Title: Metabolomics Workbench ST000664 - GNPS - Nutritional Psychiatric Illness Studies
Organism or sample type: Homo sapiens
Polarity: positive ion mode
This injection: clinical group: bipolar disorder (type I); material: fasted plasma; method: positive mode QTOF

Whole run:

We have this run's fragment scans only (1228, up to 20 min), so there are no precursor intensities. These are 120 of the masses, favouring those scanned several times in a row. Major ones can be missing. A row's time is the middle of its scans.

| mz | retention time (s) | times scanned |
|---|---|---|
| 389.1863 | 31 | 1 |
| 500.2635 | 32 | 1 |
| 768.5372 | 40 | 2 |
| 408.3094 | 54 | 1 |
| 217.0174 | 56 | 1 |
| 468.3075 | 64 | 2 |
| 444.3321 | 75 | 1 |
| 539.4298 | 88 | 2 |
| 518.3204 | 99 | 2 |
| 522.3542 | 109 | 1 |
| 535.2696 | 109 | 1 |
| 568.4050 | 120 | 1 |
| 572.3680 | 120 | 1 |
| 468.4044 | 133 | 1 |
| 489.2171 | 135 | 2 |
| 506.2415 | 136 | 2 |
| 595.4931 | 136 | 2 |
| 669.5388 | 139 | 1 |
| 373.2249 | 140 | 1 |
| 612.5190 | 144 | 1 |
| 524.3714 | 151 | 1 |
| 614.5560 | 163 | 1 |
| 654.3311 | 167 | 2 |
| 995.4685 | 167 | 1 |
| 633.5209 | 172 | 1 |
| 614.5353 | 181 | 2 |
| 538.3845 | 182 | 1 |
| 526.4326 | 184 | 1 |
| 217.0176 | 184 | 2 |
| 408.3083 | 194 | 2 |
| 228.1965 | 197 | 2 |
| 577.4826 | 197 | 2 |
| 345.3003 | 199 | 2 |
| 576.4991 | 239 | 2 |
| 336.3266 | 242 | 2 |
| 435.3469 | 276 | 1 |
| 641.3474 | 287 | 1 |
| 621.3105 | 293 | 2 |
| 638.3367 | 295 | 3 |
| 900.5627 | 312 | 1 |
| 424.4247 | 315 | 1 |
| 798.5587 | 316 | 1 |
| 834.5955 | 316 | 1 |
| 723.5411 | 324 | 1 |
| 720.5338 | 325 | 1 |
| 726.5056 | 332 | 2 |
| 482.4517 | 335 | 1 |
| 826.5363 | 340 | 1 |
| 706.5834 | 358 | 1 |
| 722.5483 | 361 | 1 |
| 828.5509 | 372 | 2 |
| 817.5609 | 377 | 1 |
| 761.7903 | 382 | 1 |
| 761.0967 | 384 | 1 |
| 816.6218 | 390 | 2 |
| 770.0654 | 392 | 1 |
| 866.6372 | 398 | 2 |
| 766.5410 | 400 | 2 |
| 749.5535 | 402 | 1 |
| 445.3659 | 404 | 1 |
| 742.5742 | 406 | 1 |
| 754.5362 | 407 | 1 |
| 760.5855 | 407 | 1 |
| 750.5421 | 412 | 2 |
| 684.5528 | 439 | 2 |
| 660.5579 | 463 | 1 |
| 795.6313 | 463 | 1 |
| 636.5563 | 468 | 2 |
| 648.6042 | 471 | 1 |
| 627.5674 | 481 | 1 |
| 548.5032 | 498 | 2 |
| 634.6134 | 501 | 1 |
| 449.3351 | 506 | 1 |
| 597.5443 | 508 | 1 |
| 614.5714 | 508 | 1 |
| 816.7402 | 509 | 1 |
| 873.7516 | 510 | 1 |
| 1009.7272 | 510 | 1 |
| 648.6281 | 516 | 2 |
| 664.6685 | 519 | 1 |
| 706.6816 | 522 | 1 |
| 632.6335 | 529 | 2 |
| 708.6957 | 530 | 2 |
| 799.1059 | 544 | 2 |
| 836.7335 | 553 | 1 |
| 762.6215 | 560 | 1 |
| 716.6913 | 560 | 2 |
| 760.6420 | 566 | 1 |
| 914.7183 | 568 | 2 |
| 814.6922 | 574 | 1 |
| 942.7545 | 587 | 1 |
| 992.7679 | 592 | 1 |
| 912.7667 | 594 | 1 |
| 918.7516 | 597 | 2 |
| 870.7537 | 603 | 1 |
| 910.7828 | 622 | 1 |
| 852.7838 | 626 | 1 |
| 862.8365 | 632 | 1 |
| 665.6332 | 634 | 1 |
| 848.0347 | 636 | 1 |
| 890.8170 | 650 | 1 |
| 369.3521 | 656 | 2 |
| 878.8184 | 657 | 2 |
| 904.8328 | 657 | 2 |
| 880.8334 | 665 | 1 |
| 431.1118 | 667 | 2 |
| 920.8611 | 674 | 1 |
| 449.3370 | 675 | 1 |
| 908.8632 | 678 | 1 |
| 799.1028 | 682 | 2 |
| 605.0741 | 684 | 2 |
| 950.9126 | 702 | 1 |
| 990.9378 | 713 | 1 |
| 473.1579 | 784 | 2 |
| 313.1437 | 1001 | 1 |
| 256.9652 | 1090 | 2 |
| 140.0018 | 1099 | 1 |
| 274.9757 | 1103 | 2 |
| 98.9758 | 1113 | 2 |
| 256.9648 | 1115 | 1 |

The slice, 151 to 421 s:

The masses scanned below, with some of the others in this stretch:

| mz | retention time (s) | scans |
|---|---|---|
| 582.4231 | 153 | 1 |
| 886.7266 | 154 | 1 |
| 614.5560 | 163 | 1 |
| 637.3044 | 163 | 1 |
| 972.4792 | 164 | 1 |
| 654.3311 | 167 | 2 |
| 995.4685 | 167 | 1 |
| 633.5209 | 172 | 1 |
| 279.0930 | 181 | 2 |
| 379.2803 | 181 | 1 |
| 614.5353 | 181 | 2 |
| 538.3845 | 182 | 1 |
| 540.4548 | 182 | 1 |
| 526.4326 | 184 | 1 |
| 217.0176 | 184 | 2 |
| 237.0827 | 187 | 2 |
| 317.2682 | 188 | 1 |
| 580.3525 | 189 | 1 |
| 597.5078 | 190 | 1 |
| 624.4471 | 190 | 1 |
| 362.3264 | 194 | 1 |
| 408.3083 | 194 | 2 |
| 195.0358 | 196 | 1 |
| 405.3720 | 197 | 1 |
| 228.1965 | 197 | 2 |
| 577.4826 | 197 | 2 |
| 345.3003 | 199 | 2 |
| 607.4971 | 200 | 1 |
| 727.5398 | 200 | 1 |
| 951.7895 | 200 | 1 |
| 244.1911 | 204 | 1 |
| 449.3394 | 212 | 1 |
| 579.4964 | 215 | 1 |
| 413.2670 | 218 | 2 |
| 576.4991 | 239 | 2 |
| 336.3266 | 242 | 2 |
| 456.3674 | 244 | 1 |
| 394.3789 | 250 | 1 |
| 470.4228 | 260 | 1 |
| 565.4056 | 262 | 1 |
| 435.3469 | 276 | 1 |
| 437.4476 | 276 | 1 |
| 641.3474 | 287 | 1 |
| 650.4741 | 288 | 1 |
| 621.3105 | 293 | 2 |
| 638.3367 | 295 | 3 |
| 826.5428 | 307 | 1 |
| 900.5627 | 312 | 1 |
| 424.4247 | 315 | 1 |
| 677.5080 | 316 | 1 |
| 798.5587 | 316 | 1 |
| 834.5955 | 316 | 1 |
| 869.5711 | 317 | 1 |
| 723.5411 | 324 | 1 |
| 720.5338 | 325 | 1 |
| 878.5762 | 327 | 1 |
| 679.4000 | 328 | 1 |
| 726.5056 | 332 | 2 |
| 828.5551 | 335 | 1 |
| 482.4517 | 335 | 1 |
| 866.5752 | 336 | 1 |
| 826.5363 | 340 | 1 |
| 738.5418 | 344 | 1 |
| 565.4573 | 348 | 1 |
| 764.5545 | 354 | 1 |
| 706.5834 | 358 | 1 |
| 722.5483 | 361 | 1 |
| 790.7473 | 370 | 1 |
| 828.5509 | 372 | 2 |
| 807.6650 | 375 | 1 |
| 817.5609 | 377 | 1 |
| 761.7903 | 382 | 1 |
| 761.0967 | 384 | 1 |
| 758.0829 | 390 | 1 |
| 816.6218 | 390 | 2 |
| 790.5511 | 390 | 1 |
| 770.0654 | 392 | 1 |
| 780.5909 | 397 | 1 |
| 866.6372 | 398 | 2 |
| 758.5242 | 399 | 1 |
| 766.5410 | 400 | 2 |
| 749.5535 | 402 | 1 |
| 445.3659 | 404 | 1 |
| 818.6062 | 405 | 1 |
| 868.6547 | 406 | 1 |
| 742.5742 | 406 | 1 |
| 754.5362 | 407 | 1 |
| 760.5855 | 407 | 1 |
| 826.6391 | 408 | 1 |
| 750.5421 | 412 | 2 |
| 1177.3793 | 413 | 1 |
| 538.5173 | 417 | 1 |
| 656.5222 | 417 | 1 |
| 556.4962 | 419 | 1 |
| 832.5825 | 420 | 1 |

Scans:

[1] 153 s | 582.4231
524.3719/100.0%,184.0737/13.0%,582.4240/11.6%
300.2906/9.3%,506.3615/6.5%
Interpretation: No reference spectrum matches. No confident formula.

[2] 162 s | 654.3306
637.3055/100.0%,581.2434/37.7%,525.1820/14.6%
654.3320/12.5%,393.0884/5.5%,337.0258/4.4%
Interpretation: [M+NH4]+ of C33H50O8P2; best candidate, uncertain: CC(C)(C)c1ccc(OP2(=O)OCC3(CO2)COP(=O)(Oc2ccc(C(C)(C)C)cc2C(C)(C)C)OC3)c(C(C)(C)C)c1.
Annotated peaks:
393.0884 = C15H23O8P2+
525.1820 = C25H35O8P2+
581.2434 = C29H43O8P2+
637.3055 = C33H51O8P2+
654.3320 = C33H54NO8P2+ precursor
Possible structures for C33H50O8P2 [M+NH4]+ (probability):
63% CC(C)(C)c1ccc(OP2(=O)OCC3(CO2)COP(=O)(Oc2ccc(C(C)(C)C)cc2C(C)(C)C)OC3)c(C(C)(C)C)c1
37% not listed

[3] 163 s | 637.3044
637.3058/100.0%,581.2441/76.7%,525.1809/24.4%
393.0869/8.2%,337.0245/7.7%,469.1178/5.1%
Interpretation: Comes out with scan 2, and together they fit one molecule, C33H50O8P2, as [M+NH4]+ there and [M+H]+ here. So this ion is probably C33H51O8P2+.
Annotated peaks:
393.0869 = C15H23O8P2+
469.1178 = C21H27O8P2+
525.1809 = C25H35O8P2+
581.2441 = C29H43O8P2+
637.3058 = C33H51O8P2+ precursor

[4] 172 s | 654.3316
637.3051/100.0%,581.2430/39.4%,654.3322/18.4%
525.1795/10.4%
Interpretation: Ion formula probably C33H54NO8P2+.
Annotated peaks:
525.1795 = C25H35O8P2+
581.2430 = C29H43O8P2+
637.3051 = C33H51O8P2+
654.3322 = C33H54NO8P2+ precursor
Possible structures for C33H50O8P2 [M+NH4]+ (probability):
38% CC(C)(C)c1ccc(OP2(=O)OCC3(CO2)COP(=O)(Oc2ccc(C(C)(C)C)cc2C(C)(C)C)OC3)c(C(C)(C)C)c1
62% not listed

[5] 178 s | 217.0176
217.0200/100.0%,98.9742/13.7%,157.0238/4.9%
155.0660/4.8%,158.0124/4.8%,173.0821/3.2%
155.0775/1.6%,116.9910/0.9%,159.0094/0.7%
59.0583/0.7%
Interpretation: Reads as iron adduct ion (FeC10H11NO+).

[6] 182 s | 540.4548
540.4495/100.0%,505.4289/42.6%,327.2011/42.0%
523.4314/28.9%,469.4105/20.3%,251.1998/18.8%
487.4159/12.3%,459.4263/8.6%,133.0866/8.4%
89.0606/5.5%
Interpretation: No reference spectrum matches. No confident formula. Precursor loses NH3 to 523.4314. Fragments with one fitting formula: 133.0866 C6H13O3+, 89.0606 C4H9O2+. Possible markers: 133.0866 (polyethylene glycol unit).

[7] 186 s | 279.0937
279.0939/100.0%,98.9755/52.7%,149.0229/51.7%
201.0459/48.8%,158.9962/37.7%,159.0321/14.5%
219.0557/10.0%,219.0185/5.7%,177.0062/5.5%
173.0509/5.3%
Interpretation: Ion formula C18H16OP+; adduct and structure open. Much of the strong signal is not assigned to this ion.

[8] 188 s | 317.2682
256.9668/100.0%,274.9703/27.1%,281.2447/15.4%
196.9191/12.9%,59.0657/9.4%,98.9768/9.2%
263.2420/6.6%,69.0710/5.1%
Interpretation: Likely formula C18H36O4 ([M+H]+, ion C18H37O4+). Much of the strong signal is not assigned to this ion.

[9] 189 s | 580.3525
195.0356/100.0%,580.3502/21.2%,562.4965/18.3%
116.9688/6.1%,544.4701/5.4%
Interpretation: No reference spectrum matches. Candidate ion formulas, none certain: C28H56NO7P2+, score 0.26.

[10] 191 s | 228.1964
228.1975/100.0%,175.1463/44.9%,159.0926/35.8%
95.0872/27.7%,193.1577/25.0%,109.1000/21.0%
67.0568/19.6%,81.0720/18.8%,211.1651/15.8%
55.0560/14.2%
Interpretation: Ion formula C13H26NO2+; adduct and structure open. A better scan would help confirm this.

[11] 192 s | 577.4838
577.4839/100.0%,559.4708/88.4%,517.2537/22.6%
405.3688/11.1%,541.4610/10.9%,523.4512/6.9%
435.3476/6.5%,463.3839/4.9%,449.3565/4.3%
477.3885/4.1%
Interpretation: Ion formula probably C36H65O5+.
Annotated peaks:
435.3476 = C27H47O4+
523.4512 = C36H59O2+
541.4610 = C36H61O3+
559.4708 = C36H63O4+
577.4839 = C36H65O5+ precursor

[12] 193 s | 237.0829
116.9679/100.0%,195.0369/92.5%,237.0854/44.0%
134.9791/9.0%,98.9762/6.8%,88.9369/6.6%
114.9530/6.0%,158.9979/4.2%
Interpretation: Reads as inorganic or metal-containing ion.

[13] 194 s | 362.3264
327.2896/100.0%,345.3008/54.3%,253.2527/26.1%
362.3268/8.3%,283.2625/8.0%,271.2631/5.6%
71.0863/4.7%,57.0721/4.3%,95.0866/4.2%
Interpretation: Probably MG 17:0, C20H40O4, as [M+NH4]+.
Annotated peaks:
71.0863 = C5H11+
95.0866 = C7H11+
253.2527 = C17H33O+
271.2631 = C17H35O2+
283.2625 = C18H35O2+
327.2896 = C20H39O3+
345.3008 = C20H41O4+
362.3268 = C20H44NO4+ precursor

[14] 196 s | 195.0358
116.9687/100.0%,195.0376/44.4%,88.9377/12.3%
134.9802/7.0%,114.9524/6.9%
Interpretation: Reads as inorganic or metal-containing ion.

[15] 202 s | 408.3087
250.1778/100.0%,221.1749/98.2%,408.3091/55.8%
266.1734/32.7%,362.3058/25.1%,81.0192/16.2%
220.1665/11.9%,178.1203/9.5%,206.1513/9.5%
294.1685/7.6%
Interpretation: Ion formula probably C24H42NO4+. A better scan would help confirm this.
Annotated peaks:
221.1749 = C11H25O4+
294.1685 = C16H24NO4+
362.3058 = C23H40NO2+
408.3091 = C24H42NO4+ precursor

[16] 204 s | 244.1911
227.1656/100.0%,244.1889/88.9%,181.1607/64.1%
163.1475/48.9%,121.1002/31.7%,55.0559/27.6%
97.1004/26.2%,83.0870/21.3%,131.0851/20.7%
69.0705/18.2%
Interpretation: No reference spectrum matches. No confident formula. Precursor loses NH3 to 227.1656. Fragments with one fitting formula: 97.1004 C7H13+, 69.0705 C5H9+.

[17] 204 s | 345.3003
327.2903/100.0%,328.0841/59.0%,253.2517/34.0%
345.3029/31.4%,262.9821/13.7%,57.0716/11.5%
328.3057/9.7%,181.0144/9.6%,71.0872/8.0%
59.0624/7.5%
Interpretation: Comes out with scan 13, and together they fit one molecule, C20H40O4, as [M+NH4]+ there and [M+H]+ here. So this ion is probably C20H41O4+.
Annotated peaks:
253.2517 = C17H33O+
327.2903 = C20H39O3+
345.3029 = C20H41O4+ precursor

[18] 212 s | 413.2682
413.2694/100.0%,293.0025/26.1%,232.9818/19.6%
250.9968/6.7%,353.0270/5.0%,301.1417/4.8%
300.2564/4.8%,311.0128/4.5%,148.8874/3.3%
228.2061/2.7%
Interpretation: Ion formula probably C24H38NaO4+.

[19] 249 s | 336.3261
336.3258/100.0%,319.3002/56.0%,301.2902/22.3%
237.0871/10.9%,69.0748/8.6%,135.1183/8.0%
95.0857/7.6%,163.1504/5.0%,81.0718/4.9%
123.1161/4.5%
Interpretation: Ion formula probably C22H42NO+.
Annotated peaks:
95.0857 = C7H11+
123.1161 = C9H15+
301.2902 = C22H37+
319.3002 = C22H39O+
336.3258 = C22H42NO+ precursor

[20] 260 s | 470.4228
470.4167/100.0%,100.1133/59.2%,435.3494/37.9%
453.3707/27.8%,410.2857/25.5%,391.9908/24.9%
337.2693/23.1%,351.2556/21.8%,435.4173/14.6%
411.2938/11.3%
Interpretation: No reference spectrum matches. No confident formula. Fragments with one fitting formula: 100.1133 C6H14N+.

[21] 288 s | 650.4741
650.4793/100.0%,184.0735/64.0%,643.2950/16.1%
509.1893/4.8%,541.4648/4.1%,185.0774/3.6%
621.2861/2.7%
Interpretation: Fragments are those of a phosphatidylcholine. Mass fits PC 26:0, C34H68NO8P, as [M+H]+.
Annotated peaks:
184.0735 = C5H15NO4P+
650.4793 = C34H69NO8P+ precursor

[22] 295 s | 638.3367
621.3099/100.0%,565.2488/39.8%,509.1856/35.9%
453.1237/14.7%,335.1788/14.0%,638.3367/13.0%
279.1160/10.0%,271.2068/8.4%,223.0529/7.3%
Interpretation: Ion formula probably C33H54NO7P2+.
Annotated peaks:
223.0529 = C11H12O3P+
271.2068 = C19H27O+
453.1237 = C21H27O7P2+
509.1856 = C25H35O7P2+
565.2488 = C29H43O7P2+
621.3099 = C33H51O7P2+
638.3367 = C33H54NO7P2+ precursor
Possible structures for C33H50O7P2 [M+NH4]+ (probability):
39% CC(C)(C)c1ccc(OP2OCC3(CO2)COP(=O)(Oc2ccc(C(C)(C)C)cc2C(C)(C)C)OC3)c(C(C)(C)C)c1
61% not listed

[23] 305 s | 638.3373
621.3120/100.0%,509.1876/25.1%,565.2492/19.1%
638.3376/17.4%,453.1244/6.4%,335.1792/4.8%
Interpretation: Ion formula probably C33H54NO7P2+.
Annotated peaks:
453.1244 = C21H27O7P2+
509.1876 = C25H35O7P2+
565.2492 = C29H43O7P2+
621.3120 = C33H51O7P2+
638.3376 = C33H54NO7P2+ precursor
Possible structures for C33H50O7P2 [M+NH4]+ (probability):
39% CC(C)(C)c1ccc(OP2OCC3(CO2)COP(=O)(Oc2ccc(C(C)(C)C)cc2C(C)(C)C)OC3)c(C(C)(C)C)c1
61% not listed

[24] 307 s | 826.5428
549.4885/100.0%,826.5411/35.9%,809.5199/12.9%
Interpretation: [M+NH4]+ of PI 32:1, C41H77O13P.
Annotated peaks:
549.4885 = C35H65O4+
809.5199 = C41H78O13P+
826.5411 = C41H81NO13P+ precursor

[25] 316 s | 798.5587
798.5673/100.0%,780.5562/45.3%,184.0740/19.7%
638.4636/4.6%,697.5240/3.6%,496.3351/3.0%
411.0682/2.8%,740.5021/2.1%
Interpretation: A weak lead: PC 36:4;O, C44H80NO9P, [M+H]+.
Annotated peaks:
184.0740 = C5H15NO4P+
780.5562 = C44H79NO8P+
798.5673 = C44H81NO9P+ precursor

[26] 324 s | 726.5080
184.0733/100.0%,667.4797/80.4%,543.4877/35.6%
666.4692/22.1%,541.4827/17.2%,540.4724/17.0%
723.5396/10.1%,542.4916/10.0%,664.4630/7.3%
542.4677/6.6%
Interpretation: Lipid: PC 32:4 (C40H72NO8P, [M+H]+).
Annotated peaks:
184.0733 = C5H15NO4P+
541.4827 = C33H65O5+
542.4677 = C32H65NO3P+

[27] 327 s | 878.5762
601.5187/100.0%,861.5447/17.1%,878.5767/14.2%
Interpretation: Likely formula C45H81O13P ([M+NH4]+, ion C45H85NO13P+). Class: Glycerophospholipids.
Annotated peaks:
601.5187 = C39H69O4+
861.5447 = C45H82O13P+
878.5767 = C45H85NO13P+ precursor

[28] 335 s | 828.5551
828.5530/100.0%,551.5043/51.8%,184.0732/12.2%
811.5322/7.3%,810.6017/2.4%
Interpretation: Formula only (level 4): ion C41H83NO13P+; adduct uncertain.
Annotated peaks:
184.0732 = C5H15NO4P+
551.5043 = C35H67O4+
811.5322 = C41H80O13P+
828.5530 = C41H83NO13P+ precursor

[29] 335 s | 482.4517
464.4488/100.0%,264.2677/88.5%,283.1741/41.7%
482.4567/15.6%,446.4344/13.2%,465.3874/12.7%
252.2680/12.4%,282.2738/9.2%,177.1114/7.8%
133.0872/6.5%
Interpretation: A weak lead: Cer 30:1;O2, C30H59NO3, [M+H]+.
Annotated peaks:
252.2680 = C17H34N+
264.2677 = C18H34N+
446.4344 = C30H56NO+
464.4488 = C30H58NO2+
482.4567 = C30H60NO3+ precursor

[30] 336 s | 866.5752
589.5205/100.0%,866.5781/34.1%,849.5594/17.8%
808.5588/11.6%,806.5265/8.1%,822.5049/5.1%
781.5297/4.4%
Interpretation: Level 3: PI 35:2 | C44H81O13P | [M+NH4]+.
Annotated peaks:
589.5205 = C38H69O4+
866.5781 = C44H85NO13P+ precursor

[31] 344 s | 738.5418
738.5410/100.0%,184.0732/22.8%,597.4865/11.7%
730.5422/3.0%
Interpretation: Ion formula probably C42H77NO7P+.
Annotated peaks:
184.0732 = C5H15NO4P+
738.5410 = C42H77NO7P+ precursor

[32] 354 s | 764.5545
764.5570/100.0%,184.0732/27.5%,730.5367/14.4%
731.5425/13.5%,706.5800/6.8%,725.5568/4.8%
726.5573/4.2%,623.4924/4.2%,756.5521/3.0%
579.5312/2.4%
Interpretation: Lipid: PC O-36:6 (C44H78NO7P, [M+H]+).
Annotated peaks:
184.0732 = C5H15NO4P+
764.5570 = C44H79NO7P+ precursor

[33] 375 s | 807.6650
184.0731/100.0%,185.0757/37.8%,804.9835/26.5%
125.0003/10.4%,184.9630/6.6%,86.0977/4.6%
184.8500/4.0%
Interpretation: [M+NH4]+ of PC 36:0, C44H88NO8P.
Annotated peaks:
86.0977 = C5H12N+
125.0003 = C2H6O4P+
184.0731 = C5H15NO4P+

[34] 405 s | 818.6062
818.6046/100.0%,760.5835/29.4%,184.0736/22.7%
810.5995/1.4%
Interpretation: Lipid: PC O-40:7 (C48H84NO7P, [M+H]+).
Annotated peaks:
184.0736 = C5H15NO4P+
818.6046 = C48H85NO7P+ precursor

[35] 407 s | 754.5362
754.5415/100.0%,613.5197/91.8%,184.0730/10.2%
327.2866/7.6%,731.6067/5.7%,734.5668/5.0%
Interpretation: Ion formula C42H77NO8P+; adduct and structure open. Class: Glycerophospholipids.
Annotated peaks:
184.0730 = C5H15NO4P+
613.5197 = C40H69O4+
754.5415 = C42H77NO8P+ precursor

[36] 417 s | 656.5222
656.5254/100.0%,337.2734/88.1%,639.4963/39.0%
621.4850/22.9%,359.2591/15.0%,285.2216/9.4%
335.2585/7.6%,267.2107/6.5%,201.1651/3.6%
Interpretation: Likely formula C41H66O5 ([M+NH4]+, ion C41H70NO5+). Class: Glycerolipids.
Annotated peaks:
201.1651 = C15H21+
267.2107 = C20H27+
285.2216 = C20H29O+
335.2585 = C21H35O3+
337.2734 = C21H37O3+
359.2591 = C23H35O3+
621.4850 = C41H65O4+
639.4963 = C41H67O5+
656.5254 = C41H70NO5+ precursor

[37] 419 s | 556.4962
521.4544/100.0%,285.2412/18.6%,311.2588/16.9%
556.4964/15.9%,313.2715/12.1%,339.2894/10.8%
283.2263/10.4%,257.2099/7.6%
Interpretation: Likely formula C33H62O5 ([M+NH4]+, ion C33H66NO5+). Class: Glycerolipids.
Annotated peaks:
257.2099 = C15H29O3+
283.2263 = C17H31O3+
285.2412 = C17H33O3+
311.2588 = C19H35O3+
339.2894 = C21H39O3+
521.4544 = C33H61O4+
556.4964 = C33H66NO5+ precursor

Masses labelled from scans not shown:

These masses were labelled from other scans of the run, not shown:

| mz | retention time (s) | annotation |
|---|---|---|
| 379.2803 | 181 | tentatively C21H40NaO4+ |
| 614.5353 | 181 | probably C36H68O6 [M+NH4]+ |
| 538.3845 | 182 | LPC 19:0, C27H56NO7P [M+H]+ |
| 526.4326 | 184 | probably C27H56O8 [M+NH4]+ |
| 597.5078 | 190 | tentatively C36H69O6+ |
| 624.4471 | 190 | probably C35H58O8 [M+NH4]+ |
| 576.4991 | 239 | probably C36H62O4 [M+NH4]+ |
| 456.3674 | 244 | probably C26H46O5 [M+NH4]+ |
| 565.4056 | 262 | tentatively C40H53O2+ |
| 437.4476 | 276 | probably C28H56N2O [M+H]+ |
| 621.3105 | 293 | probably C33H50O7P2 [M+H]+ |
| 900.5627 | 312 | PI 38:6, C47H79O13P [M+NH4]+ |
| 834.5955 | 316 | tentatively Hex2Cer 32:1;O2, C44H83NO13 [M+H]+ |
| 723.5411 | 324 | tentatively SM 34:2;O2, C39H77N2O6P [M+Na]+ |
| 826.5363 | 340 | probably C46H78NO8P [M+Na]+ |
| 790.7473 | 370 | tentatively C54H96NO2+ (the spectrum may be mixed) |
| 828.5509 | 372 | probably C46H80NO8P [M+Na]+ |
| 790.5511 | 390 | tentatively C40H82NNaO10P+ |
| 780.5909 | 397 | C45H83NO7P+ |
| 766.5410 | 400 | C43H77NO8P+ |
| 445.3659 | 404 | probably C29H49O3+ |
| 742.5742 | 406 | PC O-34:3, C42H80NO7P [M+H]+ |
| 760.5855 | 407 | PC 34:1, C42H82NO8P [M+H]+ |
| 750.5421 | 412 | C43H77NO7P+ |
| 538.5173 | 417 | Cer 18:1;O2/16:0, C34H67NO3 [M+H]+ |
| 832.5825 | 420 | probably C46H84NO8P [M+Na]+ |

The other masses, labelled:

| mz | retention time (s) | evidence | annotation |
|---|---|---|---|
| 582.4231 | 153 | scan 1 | unlabelled |
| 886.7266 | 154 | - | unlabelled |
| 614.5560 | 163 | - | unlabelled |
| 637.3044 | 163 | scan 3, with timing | probably [M+H]+ of the molecule that gives 654.3311 (C33H50O8P2), usually a lab contaminant |
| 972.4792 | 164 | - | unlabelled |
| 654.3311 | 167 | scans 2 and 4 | tentatively CC(C)(C)c1ccc(OP2(=O)OCC3(CO2)COP(=O)(Oc2ccc(C(C)(C)C)cc2C(C)(C)C)OC3)c(C(C)(C)C)c1, C33H50O8P2 [M+NH4]+, usually a lab contaminant |
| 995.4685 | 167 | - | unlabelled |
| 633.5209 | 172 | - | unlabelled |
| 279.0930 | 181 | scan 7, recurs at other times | probably C18H16OP+ (the spectrum may be mixed) (perhaps background, or a peak's tail) |
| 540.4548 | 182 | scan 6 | unlabelled |
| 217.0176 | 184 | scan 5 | probably an iron adduct ion |
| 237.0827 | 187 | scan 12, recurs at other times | probably an inorganic or metal-containing ion (perhaps background, or a peak's tail) |
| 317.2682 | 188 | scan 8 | probably C18H36O4 [M+H]+ (the spectrum may be mixed) |
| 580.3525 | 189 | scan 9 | unlabelled |
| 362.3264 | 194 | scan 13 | likely MG 17:0, C20H40O4 [M+NH4]+ |
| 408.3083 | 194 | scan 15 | tentatively C24H42NO4+ |
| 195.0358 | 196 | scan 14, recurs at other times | probably an inorganic or metal-containing ion (perhaps background, or a peak's tail) |
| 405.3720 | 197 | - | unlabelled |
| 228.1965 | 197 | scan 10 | probably C13H26NO2+ |
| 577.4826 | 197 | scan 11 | tentatively C36H65O5+ |
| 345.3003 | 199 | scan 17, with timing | probably [M+H]+ of the molecule that gives 362.3264 (likely MG 17:0) |
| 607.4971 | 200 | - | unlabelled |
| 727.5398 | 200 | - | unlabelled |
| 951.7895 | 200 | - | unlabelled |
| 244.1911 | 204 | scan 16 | unlabelled |
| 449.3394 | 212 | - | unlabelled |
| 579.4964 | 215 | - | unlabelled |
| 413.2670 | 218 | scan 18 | tentatively C24H38NaO4+ |
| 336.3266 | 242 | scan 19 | tentatively C22H42NO+ |
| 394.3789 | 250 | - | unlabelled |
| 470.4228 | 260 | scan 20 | unlabelled |
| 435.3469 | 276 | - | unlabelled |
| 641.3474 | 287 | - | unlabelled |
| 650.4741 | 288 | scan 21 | PC 26:0, C34H68NO8P [M+H]+ |
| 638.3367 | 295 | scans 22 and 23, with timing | probably [M+NH4]+ of the molecule that gives 621.3105 (C33H50O7P2) |
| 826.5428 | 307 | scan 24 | PI 32:1, C41H77O13P [M+NH4]+ |
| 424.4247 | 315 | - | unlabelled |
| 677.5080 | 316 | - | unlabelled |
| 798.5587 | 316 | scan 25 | tentatively PC 36:4;O, C44H80NO9P [M+H]+ |
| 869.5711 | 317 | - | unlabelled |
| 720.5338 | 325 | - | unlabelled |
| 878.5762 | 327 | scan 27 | probably C45H81O13P [M+NH4]+ |
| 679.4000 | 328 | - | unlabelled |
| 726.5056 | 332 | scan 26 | PC 32:4, C40H72NO8P [M+H]+ |
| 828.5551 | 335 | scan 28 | C41H83NO13P+ |
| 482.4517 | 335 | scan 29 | tentatively Cer 30:1;O2, C30H59NO3 [M+H]+ |
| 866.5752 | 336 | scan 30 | PI 35:2, C44H81O13P [M+NH4]+ |
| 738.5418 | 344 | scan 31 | tentatively C42H77NO7P+ |
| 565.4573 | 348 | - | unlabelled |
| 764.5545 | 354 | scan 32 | PC O-36:6, C44H78NO7P [M+H]+ |
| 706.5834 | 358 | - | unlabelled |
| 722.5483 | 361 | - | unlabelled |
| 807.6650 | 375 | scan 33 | PC 36:0, C44H88NO8P [M+NH4]+ |
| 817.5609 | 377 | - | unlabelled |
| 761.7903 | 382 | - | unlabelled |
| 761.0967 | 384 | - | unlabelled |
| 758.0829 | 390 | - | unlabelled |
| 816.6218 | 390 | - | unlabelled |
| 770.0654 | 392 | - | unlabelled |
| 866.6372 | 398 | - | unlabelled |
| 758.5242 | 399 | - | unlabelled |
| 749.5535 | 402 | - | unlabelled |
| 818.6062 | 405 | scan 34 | PC O-40:7, C48H84NO7P [M+H]+ |
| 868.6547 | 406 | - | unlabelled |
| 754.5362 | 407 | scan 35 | C42H77NO8P+ |
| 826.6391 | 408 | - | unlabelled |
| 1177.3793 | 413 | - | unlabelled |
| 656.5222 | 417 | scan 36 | probably C41H66O5 [M+NH4]+ |
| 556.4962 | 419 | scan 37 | probably C33H62O5 [M+NH4]+ |

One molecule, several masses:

- At 167 s, 2 masses probably come from one molecule, tentatively CC(C)(C)c1ccc(OP2(=O)OCC3(CO2)COP(=O)(Oc2ccc(C(C)(C)C)cc2C(C)(C)C)OC3)c(C(C)(C)C)c1 (C33H50O8P2), usually a lab contaminant: 654.3311 [M+NH4]+ and 637.3044 [M+H]+.
- At 194 s, 2 masses probably come from one molecule, likely MG 17:0 (C20H40O4): 362.3264 [M+NH4]+ and 345.3003 [M+H]+.
- At 293 s, 2 masses probably come from one molecule, C33H50O7P2: 621.3105 [M+H]+ and 638.3367 [M+NH4]+.